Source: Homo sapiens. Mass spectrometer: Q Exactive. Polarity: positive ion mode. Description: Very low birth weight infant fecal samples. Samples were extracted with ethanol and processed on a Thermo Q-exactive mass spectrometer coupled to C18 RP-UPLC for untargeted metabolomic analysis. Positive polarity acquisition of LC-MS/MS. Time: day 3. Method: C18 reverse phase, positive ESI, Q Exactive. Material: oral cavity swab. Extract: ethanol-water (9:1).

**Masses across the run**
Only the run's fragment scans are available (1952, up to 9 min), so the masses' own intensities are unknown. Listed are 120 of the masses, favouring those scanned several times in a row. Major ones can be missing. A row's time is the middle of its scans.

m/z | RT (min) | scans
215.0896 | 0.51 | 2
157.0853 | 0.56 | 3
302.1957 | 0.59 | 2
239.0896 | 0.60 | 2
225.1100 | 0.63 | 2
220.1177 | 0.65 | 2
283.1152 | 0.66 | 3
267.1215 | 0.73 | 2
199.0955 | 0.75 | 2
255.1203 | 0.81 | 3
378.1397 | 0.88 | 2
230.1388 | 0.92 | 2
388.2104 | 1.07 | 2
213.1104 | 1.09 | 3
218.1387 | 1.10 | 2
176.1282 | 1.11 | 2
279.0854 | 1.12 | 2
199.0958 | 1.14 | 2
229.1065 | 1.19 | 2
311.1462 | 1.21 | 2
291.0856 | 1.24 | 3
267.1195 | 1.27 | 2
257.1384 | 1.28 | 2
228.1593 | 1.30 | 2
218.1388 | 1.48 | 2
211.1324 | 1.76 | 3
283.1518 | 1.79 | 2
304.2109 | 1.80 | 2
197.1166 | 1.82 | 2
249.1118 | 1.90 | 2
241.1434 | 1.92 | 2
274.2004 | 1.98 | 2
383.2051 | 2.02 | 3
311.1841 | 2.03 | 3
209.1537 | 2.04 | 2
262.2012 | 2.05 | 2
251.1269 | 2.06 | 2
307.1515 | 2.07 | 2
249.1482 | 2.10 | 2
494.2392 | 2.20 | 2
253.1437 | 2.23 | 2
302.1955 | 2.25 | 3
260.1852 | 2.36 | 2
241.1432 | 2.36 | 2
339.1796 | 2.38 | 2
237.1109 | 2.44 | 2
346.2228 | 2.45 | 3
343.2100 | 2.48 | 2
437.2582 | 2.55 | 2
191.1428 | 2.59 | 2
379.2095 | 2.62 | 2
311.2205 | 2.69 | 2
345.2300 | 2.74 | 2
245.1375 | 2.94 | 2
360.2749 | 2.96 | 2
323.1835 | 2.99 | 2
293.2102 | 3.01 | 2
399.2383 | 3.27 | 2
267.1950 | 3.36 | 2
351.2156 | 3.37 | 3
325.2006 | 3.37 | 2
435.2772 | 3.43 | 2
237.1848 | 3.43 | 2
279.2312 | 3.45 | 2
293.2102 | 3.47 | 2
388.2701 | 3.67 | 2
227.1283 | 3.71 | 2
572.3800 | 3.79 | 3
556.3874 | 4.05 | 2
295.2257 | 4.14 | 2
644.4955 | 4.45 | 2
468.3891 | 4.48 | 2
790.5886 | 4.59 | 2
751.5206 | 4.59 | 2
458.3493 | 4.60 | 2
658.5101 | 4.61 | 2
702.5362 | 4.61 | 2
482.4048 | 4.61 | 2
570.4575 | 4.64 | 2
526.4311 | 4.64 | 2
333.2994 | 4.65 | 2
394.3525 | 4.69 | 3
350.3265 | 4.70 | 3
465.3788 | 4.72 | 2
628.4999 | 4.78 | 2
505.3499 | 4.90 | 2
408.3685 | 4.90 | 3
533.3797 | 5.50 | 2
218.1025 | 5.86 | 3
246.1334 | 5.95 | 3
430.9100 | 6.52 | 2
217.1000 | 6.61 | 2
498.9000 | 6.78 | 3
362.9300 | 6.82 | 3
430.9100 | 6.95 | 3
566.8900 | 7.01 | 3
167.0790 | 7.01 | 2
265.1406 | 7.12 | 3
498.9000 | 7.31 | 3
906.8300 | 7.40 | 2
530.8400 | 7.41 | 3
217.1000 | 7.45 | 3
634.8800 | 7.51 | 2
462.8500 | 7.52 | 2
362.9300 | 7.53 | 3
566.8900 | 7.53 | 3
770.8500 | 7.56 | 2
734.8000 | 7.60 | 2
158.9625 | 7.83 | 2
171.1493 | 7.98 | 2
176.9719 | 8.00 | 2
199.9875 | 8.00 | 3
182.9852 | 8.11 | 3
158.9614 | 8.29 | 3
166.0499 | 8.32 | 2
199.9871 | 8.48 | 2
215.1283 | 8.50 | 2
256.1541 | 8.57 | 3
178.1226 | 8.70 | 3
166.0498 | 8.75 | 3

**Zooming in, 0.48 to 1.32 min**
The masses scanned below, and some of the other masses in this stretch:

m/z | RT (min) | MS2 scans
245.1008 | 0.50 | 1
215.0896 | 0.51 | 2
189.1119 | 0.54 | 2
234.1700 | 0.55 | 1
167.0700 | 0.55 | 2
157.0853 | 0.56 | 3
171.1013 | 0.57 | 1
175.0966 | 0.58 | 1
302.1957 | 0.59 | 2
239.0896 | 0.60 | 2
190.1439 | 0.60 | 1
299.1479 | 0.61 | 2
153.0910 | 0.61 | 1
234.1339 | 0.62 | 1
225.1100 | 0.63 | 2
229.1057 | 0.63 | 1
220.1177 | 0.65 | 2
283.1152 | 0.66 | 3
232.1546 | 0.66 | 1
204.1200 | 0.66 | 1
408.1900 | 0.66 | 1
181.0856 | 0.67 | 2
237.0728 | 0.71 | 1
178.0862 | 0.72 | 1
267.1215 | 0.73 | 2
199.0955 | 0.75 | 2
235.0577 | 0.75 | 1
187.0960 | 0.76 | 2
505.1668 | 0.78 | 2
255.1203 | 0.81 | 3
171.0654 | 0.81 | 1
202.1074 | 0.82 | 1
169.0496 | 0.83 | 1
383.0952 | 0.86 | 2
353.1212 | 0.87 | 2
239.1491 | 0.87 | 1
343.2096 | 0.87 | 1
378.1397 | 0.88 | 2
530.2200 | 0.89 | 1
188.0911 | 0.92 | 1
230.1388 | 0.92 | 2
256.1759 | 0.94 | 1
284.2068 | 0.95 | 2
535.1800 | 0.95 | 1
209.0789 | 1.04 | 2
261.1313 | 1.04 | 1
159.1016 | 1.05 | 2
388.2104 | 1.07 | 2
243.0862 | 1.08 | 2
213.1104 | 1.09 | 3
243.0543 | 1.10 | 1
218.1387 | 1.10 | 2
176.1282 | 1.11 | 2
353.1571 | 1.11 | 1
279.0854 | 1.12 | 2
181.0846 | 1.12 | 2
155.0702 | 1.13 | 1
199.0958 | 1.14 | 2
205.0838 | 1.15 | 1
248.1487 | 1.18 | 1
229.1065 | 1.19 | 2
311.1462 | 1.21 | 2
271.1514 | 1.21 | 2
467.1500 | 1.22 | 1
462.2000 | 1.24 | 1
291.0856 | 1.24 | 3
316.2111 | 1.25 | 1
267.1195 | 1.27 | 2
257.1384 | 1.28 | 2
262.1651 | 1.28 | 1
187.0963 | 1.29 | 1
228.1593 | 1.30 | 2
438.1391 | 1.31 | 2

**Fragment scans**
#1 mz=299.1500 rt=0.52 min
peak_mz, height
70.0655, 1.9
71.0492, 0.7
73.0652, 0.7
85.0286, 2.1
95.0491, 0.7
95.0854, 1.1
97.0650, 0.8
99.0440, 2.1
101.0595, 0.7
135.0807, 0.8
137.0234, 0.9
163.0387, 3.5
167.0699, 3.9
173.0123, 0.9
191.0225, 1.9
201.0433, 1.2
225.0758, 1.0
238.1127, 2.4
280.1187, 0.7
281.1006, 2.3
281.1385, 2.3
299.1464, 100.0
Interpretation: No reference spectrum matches. Formula: undetermined. Neutral losses: H2O to 281.1385. Low-mass fragments fit 95.0854 C7H11+, 85.0286 C4H5O2+, 70.0655 C4H8N+.

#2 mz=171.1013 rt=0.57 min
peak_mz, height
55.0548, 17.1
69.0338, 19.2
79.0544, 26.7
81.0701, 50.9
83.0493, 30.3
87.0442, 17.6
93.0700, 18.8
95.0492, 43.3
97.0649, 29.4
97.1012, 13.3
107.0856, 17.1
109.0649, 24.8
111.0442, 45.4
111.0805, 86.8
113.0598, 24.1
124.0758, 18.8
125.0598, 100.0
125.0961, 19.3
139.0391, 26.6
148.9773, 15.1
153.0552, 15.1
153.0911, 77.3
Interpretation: Ion formula C9H15O3+; adduct and structure open. Estimated probability 1.00.
Fragment ions: 55.0548 = C4H7+ loss of C5H8O3; 69.0338 = C4H5O+ loss of C5H10O2; 79.0544 = C6H7+ loss of C3H8O3; 81.0701 = C6H9+ loss of C3H6O3; 83.0493 = C5H7O+ loss of C4H8O2; 87.0442 = C4H7O2+ loss of C5H8O; 93.0700 = C7H9+ loss of C2H6O3; 95.0492 = C6H7O+ loss of C3H8O2; 97.0649 = C6H9O+ loss of C3H6O2; 97.1012 = C7H13+ loss of C2H2O3; 107.0856 = C8H11+ loss of CH2O2 + H2O; 109.0649 = C7H9O+ loss of C2H6O2; 111.0442 = C6H7O2+ loss of C3H8O; 111.0805 = C7H11O+ loss of C2H4O2; 113.0598 = C6H9O2+ loss of C3H6O; 125.0598 = C7H9O2+ loss of C2H6O; 153.0911 = C9H13O2+ loss of H2O

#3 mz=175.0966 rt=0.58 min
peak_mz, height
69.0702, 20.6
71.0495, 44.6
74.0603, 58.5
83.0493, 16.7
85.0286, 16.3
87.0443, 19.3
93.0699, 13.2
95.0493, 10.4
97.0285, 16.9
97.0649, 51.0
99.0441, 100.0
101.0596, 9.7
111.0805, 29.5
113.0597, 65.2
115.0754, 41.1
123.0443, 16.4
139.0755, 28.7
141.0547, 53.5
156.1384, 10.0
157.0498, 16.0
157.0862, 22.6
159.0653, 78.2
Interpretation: Ion formula C8H15O4+; adduct and structure open. Estimated probability 0.99.
Fragment ions: 69.0702 = C5H9+ loss of C3H6O4; 71.0495 = C4H7O+ loss of C4H8O3; 83.0493 = C5H7O+ loss of C3H8O3; 85.0286 = C4H5O2+ loss of C4H10O2; 87.0443 = C4H7O2+ loss of C4H8O2; 93.0699 = C7H9+; 95.0493 = C6H7O+; 97.0285 = C5H5O2+; 97.0649 = C6H9O+ loss of C2H6O3; 99.0441 = C5H7O2+ loss of C3H8O2; 101.0596 = C5H9O2+ loss of C3H6O2; 111.0805 = C7H11O+ loss of CH2O2 + H2O; 113.0597 = C6H9O2+ loss of C2H6O2; 115.0754 = C6H11O2+ loss of C2H4O2; 123.0443 = C7H7O2+; 139.0755 = C8H11O2+ loss of 2 H2O; 141.0547 = C7H9O3+; 157.0862 = C8H13O3+ loss of H2O; 159.0653 = C7H11O4+ loss of CH4

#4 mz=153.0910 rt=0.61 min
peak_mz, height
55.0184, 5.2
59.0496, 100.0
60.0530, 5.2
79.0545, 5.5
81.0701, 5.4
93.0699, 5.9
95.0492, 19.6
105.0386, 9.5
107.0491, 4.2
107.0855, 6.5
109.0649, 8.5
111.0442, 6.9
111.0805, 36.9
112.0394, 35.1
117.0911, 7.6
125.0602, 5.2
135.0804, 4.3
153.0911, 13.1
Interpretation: Ion formula C9H13O2+; adduct and structure open. Estimated probability 0.98.
Fragment ions: 55.0184 = C3H3O+ loss of C6H10O; 59.0496 = C3H7O+ loss of C6H6O; 79.0545 = C6H7+ loss of C3H6O2; 81.0701 = C6H9+ loss of C3H4O2; 93.0699 = C7H9+ loss of C2H4O2; 95.0492 = C6H7O+ loss of C3H6O; 107.0491 = C7H7O+ loss of C2H6O; 107.0855 = C8H11+ loss of CH2O2; 109.0649 = C7H9O+ loss of C2H4O; 111.0442 = C6H7O2+ loss of C3H6; 111.0805 = C7H11O+ loss of C2H2O; 125.0602 = C7H9O2+ loss of C2H4; 153.0911 = C9H13O2+ precursor

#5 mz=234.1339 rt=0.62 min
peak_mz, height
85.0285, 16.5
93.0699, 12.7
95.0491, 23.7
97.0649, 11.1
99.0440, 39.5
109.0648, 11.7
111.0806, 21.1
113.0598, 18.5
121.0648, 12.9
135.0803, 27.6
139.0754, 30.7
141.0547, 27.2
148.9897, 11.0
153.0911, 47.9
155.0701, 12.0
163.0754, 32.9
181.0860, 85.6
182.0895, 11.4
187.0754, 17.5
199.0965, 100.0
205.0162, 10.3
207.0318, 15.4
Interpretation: Ion C10H20NO5+, likely [M+NH4]+ of C10H16O5; structure open. Estimated probability 0.98.
Fragment ions: 85.0285 = C4H5O2+ loss of C6H15NO3; 93.0699 = C7H9+; 95.0491 = C6H7O+; 97.0649 = C6H9O+ loss of C4H11NO4; 99.0440 = C5H7O2+ loss of C5H13NO3; 109.0648 = C7H9O+; 111.0806 = C7H11O+ loss of C3H9NO4; 113.0598 = C6H9O2+ loss of C4H11NO3; 121.0648 = C8H9O+; 139.0754 = C8H11O2+; 141.0547 = C7H9O3+; 153.0911 = C9H13O2+; 155.0701 = C8H11O3+; 163.0754 = C10H11O2+; 181.0860 = C10H13O3+ loss of 2 H2O + NH3; 199.0965 = C10H15O4+ loss of H2O + NH3

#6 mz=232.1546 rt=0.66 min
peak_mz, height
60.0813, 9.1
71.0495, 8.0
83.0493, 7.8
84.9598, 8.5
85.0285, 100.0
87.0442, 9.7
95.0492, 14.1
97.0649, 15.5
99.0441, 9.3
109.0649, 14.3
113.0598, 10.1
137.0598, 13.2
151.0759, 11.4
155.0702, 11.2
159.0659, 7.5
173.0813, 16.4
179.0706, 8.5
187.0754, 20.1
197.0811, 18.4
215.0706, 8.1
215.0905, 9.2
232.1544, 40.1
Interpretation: acylcarnitine; CAR 4:0; C11H21NO4; [M+H]+. Branching and the place of the chain on the backbone are not determined.
Fragment ions: 60.0813 = C3H10N+ loss of C8H12O4; 71.0495 = C4H7O+ loss of C7H15NO3; 83.0493 = C5H7O+ loss of C6H15NO3; 85.0285 = C4H5O2+ loss of C7H17NO2; 87.0442 = C4H7O2+ loss of C7H15NO2; 95.0492 = C6H7O+; 97.0649 = C6H9O+ loss of C5H13NO3; 99.0441 = C5H7O2+ loss of C6H15NO2; 109.0649 = C7H9O+; 113.0598 = C6H9O2+ loss of C5H13NO2; 137.0598 = C8H9O2+; 151.0759 = C9H11O2+; 155.0702 = C8H11O3+; 159.0659 = C7H11O4+ loss of C4H11N; 173.0813 = C8H13O4+ loss of C3H9N; 232.1544 = C11H22NO4+ precursor

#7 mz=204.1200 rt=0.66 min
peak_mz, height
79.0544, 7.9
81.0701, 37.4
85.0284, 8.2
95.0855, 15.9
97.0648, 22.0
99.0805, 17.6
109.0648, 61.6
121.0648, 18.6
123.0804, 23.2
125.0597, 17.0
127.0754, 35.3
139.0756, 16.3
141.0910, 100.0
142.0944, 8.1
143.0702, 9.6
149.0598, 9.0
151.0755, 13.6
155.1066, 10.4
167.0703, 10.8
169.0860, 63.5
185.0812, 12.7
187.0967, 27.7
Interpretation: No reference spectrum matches. Formula: undetermined.

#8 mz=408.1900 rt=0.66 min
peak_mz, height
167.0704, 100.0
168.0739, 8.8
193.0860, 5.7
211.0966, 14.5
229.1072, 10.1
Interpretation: [M+NH4]+ of C17H26O10; a weak lead is COc1cc(CC(O)CO)cc(OC)c1OC1OC(CO)C(O)C(O)C1O or something close to it. Estimated probability 0.53.
Fragment ions: 167.0704 = C9H11O3+; 193.0860 = C11H13O3+; 211.0966 = C11H15O4+ loss of C6H15NO6; 229.1072 = C11H17O5+ loss of C6H13NO5

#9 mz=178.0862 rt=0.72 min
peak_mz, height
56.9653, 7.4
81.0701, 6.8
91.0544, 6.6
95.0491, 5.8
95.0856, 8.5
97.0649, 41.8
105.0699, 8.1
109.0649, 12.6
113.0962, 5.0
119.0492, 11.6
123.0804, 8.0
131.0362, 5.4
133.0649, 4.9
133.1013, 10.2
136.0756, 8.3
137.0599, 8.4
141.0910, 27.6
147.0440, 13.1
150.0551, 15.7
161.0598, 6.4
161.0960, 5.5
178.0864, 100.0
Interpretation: Ion formula C10H12NO2+; adduct and structure open. Estimated probability 0.99.
Fragment ions: 81.0701 = C6H9+ loss of C4H3NO2; 91.0544 = C7H7+ loss of C3H5NO2; 95.0491 = C6H7O+ loss of C4H5NO; 95.0856 = C7H11+ loss of C3HNO2; 97.0649 = C6H9O+ loss of C4H3NO; 105.0699 = C8H9+ loss of C2H3NO2; 109.0649 = C7H9O+ loss of C3H3NO; 119.0492 = C8H7O+ loss of C2H5NO; 133.0649 = C9H9O+ loss of CH3NO; 136.0756 = C8H10NO+ loss of C2H2O; 137.0599 = C8H9O2+ loss of C2H3N; 147.0440 = C9H7O2+ loss of CH5N; 150.0551 = C8H8NO2+ loss of C2H4; 161.0598 = C10H9O2+ loss of NH3; 178.0864 = C10H12NO2+ precursor

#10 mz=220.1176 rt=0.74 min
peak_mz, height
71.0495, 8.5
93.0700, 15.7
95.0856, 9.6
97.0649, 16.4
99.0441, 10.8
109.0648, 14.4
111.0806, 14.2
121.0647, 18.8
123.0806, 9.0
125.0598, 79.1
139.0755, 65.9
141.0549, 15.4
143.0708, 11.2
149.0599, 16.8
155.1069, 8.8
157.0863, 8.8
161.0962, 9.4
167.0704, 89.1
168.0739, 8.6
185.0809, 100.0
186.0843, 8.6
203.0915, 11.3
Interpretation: Ion C9H18NO5+, likely [M+NH4]+ of C9H14O5; structure open. Estimated probability 0.98.
Fragment ions: 71.0495 = C4H7O+ loss of C5H11NO4; 93.0700 = C7H9+; 95.0856 = C7H11+ loss of C2H7NO5; 97.0649 = C6H9O+ loss of C3H9NO4; 99.0441 = C5H7O2+ loss of C4H11NO3; 109.0648 = C7H9O+; 111.0806 = C7H11O+ loss of C2H7NO4; 121.0647 = C8H9O+; 125.0598 = C7H9O2+; 139.0755 = C8H11O2+; 141.0549 = C7H9O3+; 143.0708 = C7H11O3+ loss of C2H7NO2; 149.0599 = C9H9O2+; 157.0863 = C8H13O3+ loss of CH5NO2; 167.0704 = C9H11O3+ loss of 2 H2O + NH3; 185.0809 = C9H13O4+ loss of H2O + NH3; 203.0915 = C9H15O5+ loss of NH3

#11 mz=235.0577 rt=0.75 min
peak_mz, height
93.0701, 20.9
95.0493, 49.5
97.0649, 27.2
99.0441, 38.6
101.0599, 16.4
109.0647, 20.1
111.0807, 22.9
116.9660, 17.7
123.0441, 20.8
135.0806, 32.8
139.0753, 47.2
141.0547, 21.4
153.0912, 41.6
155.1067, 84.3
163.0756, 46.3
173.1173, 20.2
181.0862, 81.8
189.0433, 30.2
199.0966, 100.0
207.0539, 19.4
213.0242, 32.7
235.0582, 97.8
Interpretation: Best ion formula, uncertain: C10H12NaO5+. This ion alone may not settle the call.

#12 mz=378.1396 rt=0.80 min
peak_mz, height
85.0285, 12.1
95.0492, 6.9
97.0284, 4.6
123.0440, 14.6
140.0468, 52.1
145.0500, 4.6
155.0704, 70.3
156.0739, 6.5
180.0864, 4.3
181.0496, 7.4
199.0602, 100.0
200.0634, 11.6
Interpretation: [M+NH4]+ of C15H20O10: Glucosyringic acid, COc1cc(C(=O)O)cc(OC)c1OC1OC(CO)C(O)C(O)C1O, or an isomer much like it. Estimated probability 0.94. Likely class: Tannins.
Fragment ions: 85.0285 = C4H5O2+; 95.0492 = C6H7O+; 97.0284 = C5H5O2+; 123.0440 = C7H7O2+; 145.0500 = C6H9O4+; 155.0704 = C8H11O3+; 180.0864 = C6H14NO5+ loss of C9H10O5; 181.0496 = C9H9O4+ loss of C6H15NO6; 199.0602 = C9H11O5+ loss of C6H13NO5
Ranked candidates for C15H20O10 [M+NH4]+: Glucosyringic acid, COc1cc(C(=O)O)cc(OC)c1OC1OC(CO)C(O)C(O)C1O 40%; Benzoic acid + 1O, 2MeO, O-Hex, COc1cc(C(=O)OC2OC(CO)C(O)C(O)C2O)cc(OC)c1O 12%; none of these 48%

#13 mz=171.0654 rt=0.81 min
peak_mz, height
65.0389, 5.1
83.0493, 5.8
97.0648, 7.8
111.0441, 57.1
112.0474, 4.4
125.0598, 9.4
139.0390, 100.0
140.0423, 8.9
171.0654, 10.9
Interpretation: Level 3: related to the [M+H]+ ion of 2,6-Dimethoxy-4-methylphenol, COc1cc(C)cc(OC)c1O, with +O -CH2 (+1.9793 Da). (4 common, 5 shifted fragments) So [M+H]+ of C8H10O4. The formula is firmer than the structure.
Fragment ions: 65.0389 = C5H5+ loss of C3H6O4; 83.0493 = C5H7O+ loss of C3H4O3; 111.0441 = C6H7O2+ loss of C2H4O2; 139.0390 = C7H7O3+ loss of CH4O; 171.0654 = C8H11O4+ precursor

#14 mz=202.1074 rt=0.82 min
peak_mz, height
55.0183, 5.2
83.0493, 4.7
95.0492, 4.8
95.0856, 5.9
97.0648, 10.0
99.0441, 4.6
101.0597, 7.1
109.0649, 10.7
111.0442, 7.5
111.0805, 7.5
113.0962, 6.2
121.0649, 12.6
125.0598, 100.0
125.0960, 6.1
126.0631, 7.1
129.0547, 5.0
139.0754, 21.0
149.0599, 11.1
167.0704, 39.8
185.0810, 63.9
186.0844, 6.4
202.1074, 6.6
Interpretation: Ion C9H16NO4+, likely [M+NH4]+ of C9H12O4; structure open. Estimated probability 0.97.
Fragment ions: 55.0183 = C3H3O+ loss of C6H13NO3; 83.0493 = C5H7O+ loss of C4H9NO3; 95.0492 = C6H7O+ loss of C3H9NO3; 95.0856 = C7H11+ loss of C2H5NO4; 97.0648 = C6H9O+ loss of C3H7NO3; 99.0441 = C5H7O2+ loss of C4H9NO2; 101.0597 = C5H9O2+ loss of C4H7NO2; 109.0649 = C7H9O+ loss of C2H7NO3; 111.0442 = C6H7O2+ loss of C3H9NO2; 111.0805 = C7H11O+ loss of C2H5NO3; 113.0962 = C7H13O+ loss of C2H3NO3; 121.0649 = C8H9O+; 125.0598 = C7H9O2+ loss of C2H7NO2; 129.0547 = C6H9O3+ loss of C3H7NO; 139.0754 = C8H11O2+ loss of CH5NO2; 149.0599 = C9H9O2+ loss of 2 H2O + NH3; 167.0704 = C9H11O3+ loss of H2O + NH3; 185.0810 = C9H13O4+ loss of NH3; 202.1074 = C9H16NO4+ precursor

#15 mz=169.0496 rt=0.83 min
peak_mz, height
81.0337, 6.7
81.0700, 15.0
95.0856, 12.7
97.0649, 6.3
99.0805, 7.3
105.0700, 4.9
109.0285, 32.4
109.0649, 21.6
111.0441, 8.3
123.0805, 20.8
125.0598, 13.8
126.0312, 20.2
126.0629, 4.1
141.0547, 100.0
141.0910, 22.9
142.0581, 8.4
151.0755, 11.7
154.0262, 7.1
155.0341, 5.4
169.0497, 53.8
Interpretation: Ion C8H9O4+, likely [M+H]+ of C8H8O4; structure open. Estimated probability 0.90.
Fragment ions: 81.0337 = C5H5O+ loss of C3H4O3; 81.0700 = C6H9+ loss of C2O4; 97.0649 = C6H9O+ loss of C2O3; 109.0285 = C6H5O2+ loss of C2H4O2; 111.0441 = C6H7O2+ loss of C2H2O2; 125.0598 = C7H9O2+ loss of CO2; 141.0547 = C7H9O3+ loss of CO; 155.0341 = C7H7O4+ loss of CH2; 169.0497 = C8H9O4+ precursor

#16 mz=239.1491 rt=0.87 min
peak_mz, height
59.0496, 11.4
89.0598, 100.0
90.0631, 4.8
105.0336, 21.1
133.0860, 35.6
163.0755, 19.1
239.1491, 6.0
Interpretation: Ion formula C10H23O6+; adduct and structure open. May be an in-source fragment. Estimated probability 1.00.
Fragment ions: 59.0496 = C3H7O+ loss of C7H16O5; 89.0598 = C4H9O2+ loss of C6H14O4; 105.0336 = C7H5O+; 239.1491 = C10H23O6+ precursor

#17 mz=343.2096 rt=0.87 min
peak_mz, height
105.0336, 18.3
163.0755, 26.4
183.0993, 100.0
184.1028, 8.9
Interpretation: Ion formula C16H32NaO6+; adduct and structure open. Estimated probability 0.97.
Fragment ions: 105.0336 = C7H5O+; 163.0755 = C10H11O2+; 183.0993 = C8H16NaO3+ loss of C8H16O3

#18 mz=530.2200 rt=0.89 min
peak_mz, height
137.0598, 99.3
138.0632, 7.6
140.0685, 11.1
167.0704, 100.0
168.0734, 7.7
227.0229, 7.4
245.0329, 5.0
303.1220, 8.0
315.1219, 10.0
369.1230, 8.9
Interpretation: Ion C24H36NO12+, likely [M+NH4]+ of C24H32O12; structure open. Estimated probability 0.98.
Fragment ions: 137.0598 = C8H9O2+; 167.0704 = C9H11O3+; 303.1220 = C17H19O5+

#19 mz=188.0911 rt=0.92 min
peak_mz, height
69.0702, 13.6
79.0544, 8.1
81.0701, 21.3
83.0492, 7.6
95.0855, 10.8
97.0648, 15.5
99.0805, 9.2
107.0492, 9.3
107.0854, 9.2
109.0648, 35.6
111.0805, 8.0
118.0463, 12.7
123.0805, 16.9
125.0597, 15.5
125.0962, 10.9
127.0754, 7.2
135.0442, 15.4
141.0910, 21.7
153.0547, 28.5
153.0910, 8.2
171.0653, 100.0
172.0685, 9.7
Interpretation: Ion C8H14NO4+, likely [M+NH4]+ of C8H10O4; structure open. Estimated probability 0.96.
Fragment ions: 69.0702 = C5H9+ loss of C3H5NO4; 79.0544 = C6H7+ loss of C2H7NO4; 81.0701 = C6H9+ loss of C2H5NO4; 83.0492 = C5H7O+ loss of C3H7NO3; 95.0855 = C7H11+ loss of CH3NO4; 97.0648 = C6H9O+ loss of C2H5NO3; 99.0805 = C6H11O+ loss of C2H3NO3; 107.0492 = C7H7O+; 109.0648 = C7H9O+ loss of CH5NO3; 111.0805 = C7H11O+ loss of CH3NO3; 125.0597 = C7H9O2+ loss of CH5NO2; 127.0754 = C7H11O2+ loss of CH3NO2; 135.0442 = C8H7O2+ loss of 2 H2O + NH3; 153.0547 = C8H9O3+ loss of H2O + NH3; 171.0653 = C8H11O4+ loss of NH3

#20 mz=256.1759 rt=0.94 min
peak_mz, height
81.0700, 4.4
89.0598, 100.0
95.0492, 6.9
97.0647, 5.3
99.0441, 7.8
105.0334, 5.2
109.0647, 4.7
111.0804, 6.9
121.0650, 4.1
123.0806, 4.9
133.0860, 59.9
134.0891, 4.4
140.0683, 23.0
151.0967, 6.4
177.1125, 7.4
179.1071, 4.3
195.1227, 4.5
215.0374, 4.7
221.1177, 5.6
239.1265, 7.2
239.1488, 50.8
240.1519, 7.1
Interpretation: [M+NH4]+ of C10H22O6, probably pentaethylene glycol, OCCOCCOCCOCCOCCO. Estimated probability 0.79. Likely class: Organooxygen compounds.
Fragment ions: 81.0700 = C6H9+; 89.0598 = C4H9O2+; 95.0492 = C6H7O+; 97.0647 = C6H9O+; 99.0441 = C5H7O2+; 105.0334 = C7H5O+; 109.0647 = C7H9O+; 111.0804 = C7H11O+; 121.0650 = C8H9O+; 151.0967 = C6H15O4+ loss of C4H11NO2; 177.1125 = C8H17O4+; 195.1227 = C8H19O5+ loss of C2H7NO; 239.1488 = C10H23O6+ loss of NH3
Ranked candidates for C10H22O6 [M+NH4]+: pentaethylene glycol, OCCOCCOCCOCCOCCO 79%; none of these 21%

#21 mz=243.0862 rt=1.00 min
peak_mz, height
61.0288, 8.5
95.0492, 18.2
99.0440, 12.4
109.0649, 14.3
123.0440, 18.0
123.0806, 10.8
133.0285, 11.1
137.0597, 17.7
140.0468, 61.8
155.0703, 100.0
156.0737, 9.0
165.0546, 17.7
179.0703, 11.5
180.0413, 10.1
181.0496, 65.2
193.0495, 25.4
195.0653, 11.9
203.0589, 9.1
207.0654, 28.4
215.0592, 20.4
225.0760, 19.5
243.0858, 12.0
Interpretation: Ion C11H15O6+, likely [M+H]+ of C11H14O6; structure open. Estimated probability 0.96. Likely class: Organooxygen compounds.
Fragment ions: 61.0288 = C2H5O2+ loss of C9H10O4; 95.0492 = C6H7O+ loss of C5H8O5; 99.0440 = C5H7O2+ loss of C6H8O4; 109.0649 = C7H9O+ loss of C4H6O5; 123.0440 = C7H7O2+ loss of C4H8O4; 133.0285 = C8H5O2+; 137.0597 = C8H9O2+ loss of C3H6O4; 155.0703 = C8H11O3+ loss of C3H4O3; 165.0546 = C9H9O3+ loss of C2H6O3; 179.0703 = C10H11O3+ loss of CH2O2 + H2O; 181.0496 = C9H9O4+ loss of C2H6O2; 193.0495 = C10H9O4+; 195.0653 = C10H11O4+ loss of CH4O2; 207.0654 = C11H11O4+ loss of 2 H2O; 225.0760 = C11H13O5+ loss of H2O; 243.0858 = C11H15O6+ precursor
Ranked candidates for C11H14O6 [M+H]+: 2,3-dihydroxy-1-(4-hydroxy-3,5-dimethoxyphenyl)propan-1-one, COc1cc(C(=O)C(O)CO)cc(OC)c1O 48%; methyl 2-hydroxy-2-(4-hydroxy-3,5-dimethoxyphenyl)acetate, COC(=O)C(O)c1cc(OC)c(O)c(OC)c1 4%; none of these 48%

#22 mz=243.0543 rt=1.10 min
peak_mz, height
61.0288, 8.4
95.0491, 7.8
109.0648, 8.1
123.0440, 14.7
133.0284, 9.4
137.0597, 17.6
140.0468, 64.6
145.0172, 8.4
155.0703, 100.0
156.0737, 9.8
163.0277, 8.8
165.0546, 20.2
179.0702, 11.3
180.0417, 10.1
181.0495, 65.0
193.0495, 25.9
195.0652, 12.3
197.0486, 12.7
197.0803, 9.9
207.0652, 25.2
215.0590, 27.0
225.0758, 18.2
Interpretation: Level 4: C8H11N4O3S+.
Fragment ions: 61.0288 = C2H5O2+ loss of C6H6N4OS; 95.0491 = C6H7O+ loss of C2H4N4O2S; 180.0417 = C7H6N3O3+ loss of CH5NS; 197.0486 = C7H9N4OS+ loss of CH2O2; 215.0590 = C7H11N4O2S+ loss of CO

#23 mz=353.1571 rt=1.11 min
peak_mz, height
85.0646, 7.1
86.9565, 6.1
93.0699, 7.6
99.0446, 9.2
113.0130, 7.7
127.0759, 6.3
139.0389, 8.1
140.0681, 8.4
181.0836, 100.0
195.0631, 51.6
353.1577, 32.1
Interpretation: Best ion formula, uncertain: C16H26NaO7+. Estimated probability 0.80.
Fragment ions: 85.0646 = C5H9O+; 93.0699 = C7H9+; 99.0446 = C5H7O2+; 127.0759 = C7H11O2+; 139.0389 = C7H7O3+; 181.0836 = C8H14NaO3+ loss of C8H12O4; 195.0631 = C8H12NaO4+ loss of C8H14O3; 353.1577 = C16H26NaO7+ precursor

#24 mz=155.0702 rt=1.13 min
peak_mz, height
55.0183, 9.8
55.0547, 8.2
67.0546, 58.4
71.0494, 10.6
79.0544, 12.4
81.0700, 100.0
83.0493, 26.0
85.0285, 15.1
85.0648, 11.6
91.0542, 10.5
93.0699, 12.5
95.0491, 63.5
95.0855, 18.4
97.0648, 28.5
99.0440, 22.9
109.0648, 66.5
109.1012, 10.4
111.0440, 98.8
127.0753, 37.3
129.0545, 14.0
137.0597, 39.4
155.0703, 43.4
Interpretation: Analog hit: 2-(hydroxymethyl)benzoic acid | O=C(O)c1ccccc1CO | [M+H]+ | delta +2.0157 | +H2. (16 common, 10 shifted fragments) Ion C8H11O3+, neutral C8H10O3. The formula is firmer than the structure.
Fragment ions: 55.0183 = C3H3O+ loss of C5H8O2; 55.0547 = C4H7+ loss of C4H4O3; 67.0546 = C5H7+ loss of C3H4O3; 71.0494 = C4H7O+ loss of C4H4O2; 79.0544 = C6H7+ loss of C2H4O3; 81.0700 = C6H9+ loss of C2H2O3; 83.0493 = C5H7O+ loss of C3H4O2; 85.0285 = C4H5O2+ loss of C4H6O; 85.0648 = C5H9O+ loss of C3H2O2; 91.0542 = C7H7+ loss of CH2O2 + H2O; 93.0699 = C7H9+ loss of CH2O3; 95.0491 = C6H7O+ loss of C2H4O2; 97.0648 = C6H9O+ loss of C2H2O2; 99.0440 = C5H7O2+ loss of C3H4O; 109.0648 = C7H9O+ loss of CH2O2; 111.0440 = C6H7O2+ loss of C2H4O; 127.0753 = C7H11O2+ loss of CO; 137.0597 = C8H9O2+ loss of H2O; 155.0703 = C8H11O3+ precursor

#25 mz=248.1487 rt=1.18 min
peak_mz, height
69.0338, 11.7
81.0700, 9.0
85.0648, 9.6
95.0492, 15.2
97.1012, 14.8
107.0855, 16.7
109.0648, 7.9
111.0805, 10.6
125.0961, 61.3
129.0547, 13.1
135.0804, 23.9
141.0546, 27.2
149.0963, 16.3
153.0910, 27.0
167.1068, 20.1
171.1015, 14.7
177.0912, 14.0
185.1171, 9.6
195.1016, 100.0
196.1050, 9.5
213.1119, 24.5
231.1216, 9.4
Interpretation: Ion C11H22NO5+, likely [M+NH4]+ of C11H18O5; structure open. Estimated probability 0.99.
Fragment ions: 69.0338 = C4H5O+ loss of C7H17NO4; 81.0700 = C6H9+ loss of C5H13NO5; 85.0648 = C5H9O+ loss of C6H13NO4; 95.0492 = C6H7O+; 97.1012 = C7H13+ loss of C4H9NO5; 107.0855 = C8H11+; 109.0648 = C7H9O+; 111.0805 = C7H11O+ loss of C4H11NO4; 129.0547 = C6H9O3+ loss of C5H13NO2; 153.0910 = C9H13O2+; 167.1068 = C10H15O2+; 171.1015 = C9H15O3+ loss of C2H7NO2; 177.0912 = C11H13O2+; 185.1171 = C10H17O3+ loss of CH5NO2; 195.1016 = C11H15O3+ loss of 2 H2O + NH3; 213.1119 = C11H17O4+ loss of H2O + NH3; 231.1216 = C11H19O5+ loss of NH3

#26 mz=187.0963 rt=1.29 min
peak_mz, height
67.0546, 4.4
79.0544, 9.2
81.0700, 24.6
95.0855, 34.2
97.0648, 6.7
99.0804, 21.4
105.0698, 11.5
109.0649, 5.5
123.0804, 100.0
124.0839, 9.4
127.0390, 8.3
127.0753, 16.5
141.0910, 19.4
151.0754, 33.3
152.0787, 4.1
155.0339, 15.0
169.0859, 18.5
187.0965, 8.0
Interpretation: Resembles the [M+H]+ spectrum of Azelaic acid (O=C(O)CCCCCCCC(=O)O, m/z 189.1121); the precursor differs by -H2. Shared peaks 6, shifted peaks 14. Ion C9H15O4+, neutral C9H14O4. Treat the relationship as a lead only.
Fragment ions: 67.0546 = C5H7+ loss of C4H8O4; 79.0544 = C6H7+ loss of C3H8O4; 81.0700 = C6H9+ loss of C3H6O4; 95.0855 = C7H11+ loss of C2H4O4; 99.0804 = C6H11O+ loss of C3H4O3; 105.0698 = C8H9+; 109.0649 = C7H9O+ loss of C2H6O3; 141.0910 = C8H13O2+ loss of CH2O2; 151.0754 = C9H11O2+ loss of 2 H2O; 169.0859 = C9H13O3+ loss of H2O; 187.0965 = C9H15O4+ precursor

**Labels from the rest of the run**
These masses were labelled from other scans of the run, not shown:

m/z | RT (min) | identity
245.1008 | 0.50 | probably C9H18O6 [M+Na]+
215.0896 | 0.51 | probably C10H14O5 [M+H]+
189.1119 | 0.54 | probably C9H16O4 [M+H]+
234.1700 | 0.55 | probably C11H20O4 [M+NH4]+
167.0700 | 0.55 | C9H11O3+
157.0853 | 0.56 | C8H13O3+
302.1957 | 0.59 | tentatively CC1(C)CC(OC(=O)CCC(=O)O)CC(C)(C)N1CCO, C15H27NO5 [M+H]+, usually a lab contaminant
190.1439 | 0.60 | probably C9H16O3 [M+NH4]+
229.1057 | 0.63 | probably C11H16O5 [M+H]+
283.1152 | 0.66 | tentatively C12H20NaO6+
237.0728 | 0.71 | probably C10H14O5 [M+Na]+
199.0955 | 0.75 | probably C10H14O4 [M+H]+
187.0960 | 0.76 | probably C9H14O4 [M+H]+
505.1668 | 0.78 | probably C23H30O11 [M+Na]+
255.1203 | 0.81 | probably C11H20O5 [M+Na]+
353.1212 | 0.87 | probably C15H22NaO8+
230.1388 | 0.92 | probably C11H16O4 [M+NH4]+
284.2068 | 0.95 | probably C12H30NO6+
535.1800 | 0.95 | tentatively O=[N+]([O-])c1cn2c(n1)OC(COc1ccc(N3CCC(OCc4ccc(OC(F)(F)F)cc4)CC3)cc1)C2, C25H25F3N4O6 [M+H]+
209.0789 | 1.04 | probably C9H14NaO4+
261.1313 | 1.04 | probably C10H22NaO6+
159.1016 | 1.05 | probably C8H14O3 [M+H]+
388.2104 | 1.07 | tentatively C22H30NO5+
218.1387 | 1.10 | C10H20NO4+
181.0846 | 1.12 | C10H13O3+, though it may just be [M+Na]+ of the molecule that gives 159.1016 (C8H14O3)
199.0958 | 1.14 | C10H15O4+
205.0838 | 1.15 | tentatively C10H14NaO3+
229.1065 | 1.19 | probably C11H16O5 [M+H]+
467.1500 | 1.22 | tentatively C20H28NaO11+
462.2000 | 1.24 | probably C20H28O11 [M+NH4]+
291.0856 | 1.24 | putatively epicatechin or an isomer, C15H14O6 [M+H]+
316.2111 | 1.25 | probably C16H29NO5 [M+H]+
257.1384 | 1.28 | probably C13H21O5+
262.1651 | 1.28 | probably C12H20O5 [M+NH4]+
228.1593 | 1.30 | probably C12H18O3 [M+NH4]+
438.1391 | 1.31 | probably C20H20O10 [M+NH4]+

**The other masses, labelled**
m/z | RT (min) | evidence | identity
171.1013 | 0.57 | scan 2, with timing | probably [M+H-H2O]+ of the molecule that gives 189.1119 (C9H16O4)
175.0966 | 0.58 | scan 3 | C8H15O4+
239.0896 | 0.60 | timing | probably [M+Na]+ of the molecule that gives 234.1339 (C10H16O5)
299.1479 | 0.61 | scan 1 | unassigned
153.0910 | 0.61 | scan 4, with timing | probably [M+H-2H2O]+ of the molecule that gives 189.1119 (C9H16O4)
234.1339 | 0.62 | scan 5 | probably C10H16O5 [M+NH4]+
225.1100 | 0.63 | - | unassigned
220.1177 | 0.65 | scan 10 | probably C9H14O5 [M+NH4]+
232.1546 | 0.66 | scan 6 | CAR 4:0, C11H21NO4 [M+H]+
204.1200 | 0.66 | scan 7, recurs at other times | unassigned (perhaps background, or a peak's tail)
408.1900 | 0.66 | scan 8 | tentatively COc1cc(CC(O)CO)cc(OC)c1OC1OC(CO)C(O)C(O)C1O or an isomer, C17H26O10 [M+NH4]+
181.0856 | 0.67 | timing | probably [M+H-2H2O]+ of the molecule that gives 234.1339 (C10H16O5)
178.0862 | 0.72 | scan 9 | C10H12NO2+
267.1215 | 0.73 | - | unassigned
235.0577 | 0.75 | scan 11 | tentatively C10H12NaO5+
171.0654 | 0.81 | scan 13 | probably C8H10O4 [M+H]+
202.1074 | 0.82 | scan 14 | probably C9H12O4 [M+NH4]+
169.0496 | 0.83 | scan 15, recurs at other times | probably C8H8O4 [M+H]+ (perhaps background, or a peak's tail)
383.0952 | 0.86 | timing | probably [M+Na]+ of the molecule that gives 378.1397 (Glucosyringic acid or an isomer)
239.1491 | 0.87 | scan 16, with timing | probably [M+H]+ of the molecule that gives 256.1759 (likely pentaethylene glycol), usually a lab contaminant
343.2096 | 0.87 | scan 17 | C16H32NaO6+
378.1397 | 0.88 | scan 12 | Glucosyringic acid or an isomer, C15H20O10 [M+NH4]+
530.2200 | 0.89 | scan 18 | probably C24H32O12 [M+NH4]+
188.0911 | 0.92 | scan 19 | probably C8H10O4 [M+NH4]+
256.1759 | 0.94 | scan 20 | likely pentaethylene glycol, C10H22O6 [M+NH4]+, usually a lab contaminant
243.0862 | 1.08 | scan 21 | probably C11H14O6 [M+H]+
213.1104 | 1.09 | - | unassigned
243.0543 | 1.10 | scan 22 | C8H11N4O3S+
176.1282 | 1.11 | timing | probably [M+NH4]+ of the molecule that gives 159.1016 (C8H14O3)
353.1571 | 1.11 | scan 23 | tentatively C16H26NaO7+
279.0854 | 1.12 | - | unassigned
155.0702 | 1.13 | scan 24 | probably C8H10O3 [M+H]+
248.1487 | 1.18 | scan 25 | probably C11H18O5 [M+NH4]+
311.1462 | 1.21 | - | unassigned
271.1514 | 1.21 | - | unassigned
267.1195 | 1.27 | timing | probably [M+Na]+ of the molecule that gives 262.1651 (C12H20O5)
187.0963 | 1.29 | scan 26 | probably C9H14O4 [M+H]+

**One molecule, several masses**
- At 0.54 min, 3 masses probably come from one molecule, C9H16O4: 189.1119 [M+H]+, 171.1013 [M+H-H2O]+ and 153.0910 [M+H-2H2O]+.
- At 0.62 min, 3 masses probably come from one molecule, C10H16O5: 234.1339 [M+NH4]+, 239.0896 [M+Na]+ and 181.0856 [M+H-2H2O]+.
- At 0.88 min, 2 masses probably come from one molecule, Glucosyringic acid or an isomer (C15H20O10): 378.1397 [M+NH4]+ and 383.0952 [M+Na]+.
- At 0.94 min, 2 masses probably come from one molecule, likely pentaethylene glycol (C10H22O6), usually a lab contaminant: 256.1759 [M+NH4]+ and 239.1491 [M+H]+.
- At 1.05 min, 2 masses probably come from one molecule, C8H14O3: 159.1016 [M+H]+ and 176.1282 [M+NH4]+.
- At 1.28 min, 2 masses probably come from one molecule, C12H20O5: 262.1651 [M+NH4]+ and 267.1195 [M+Na]+.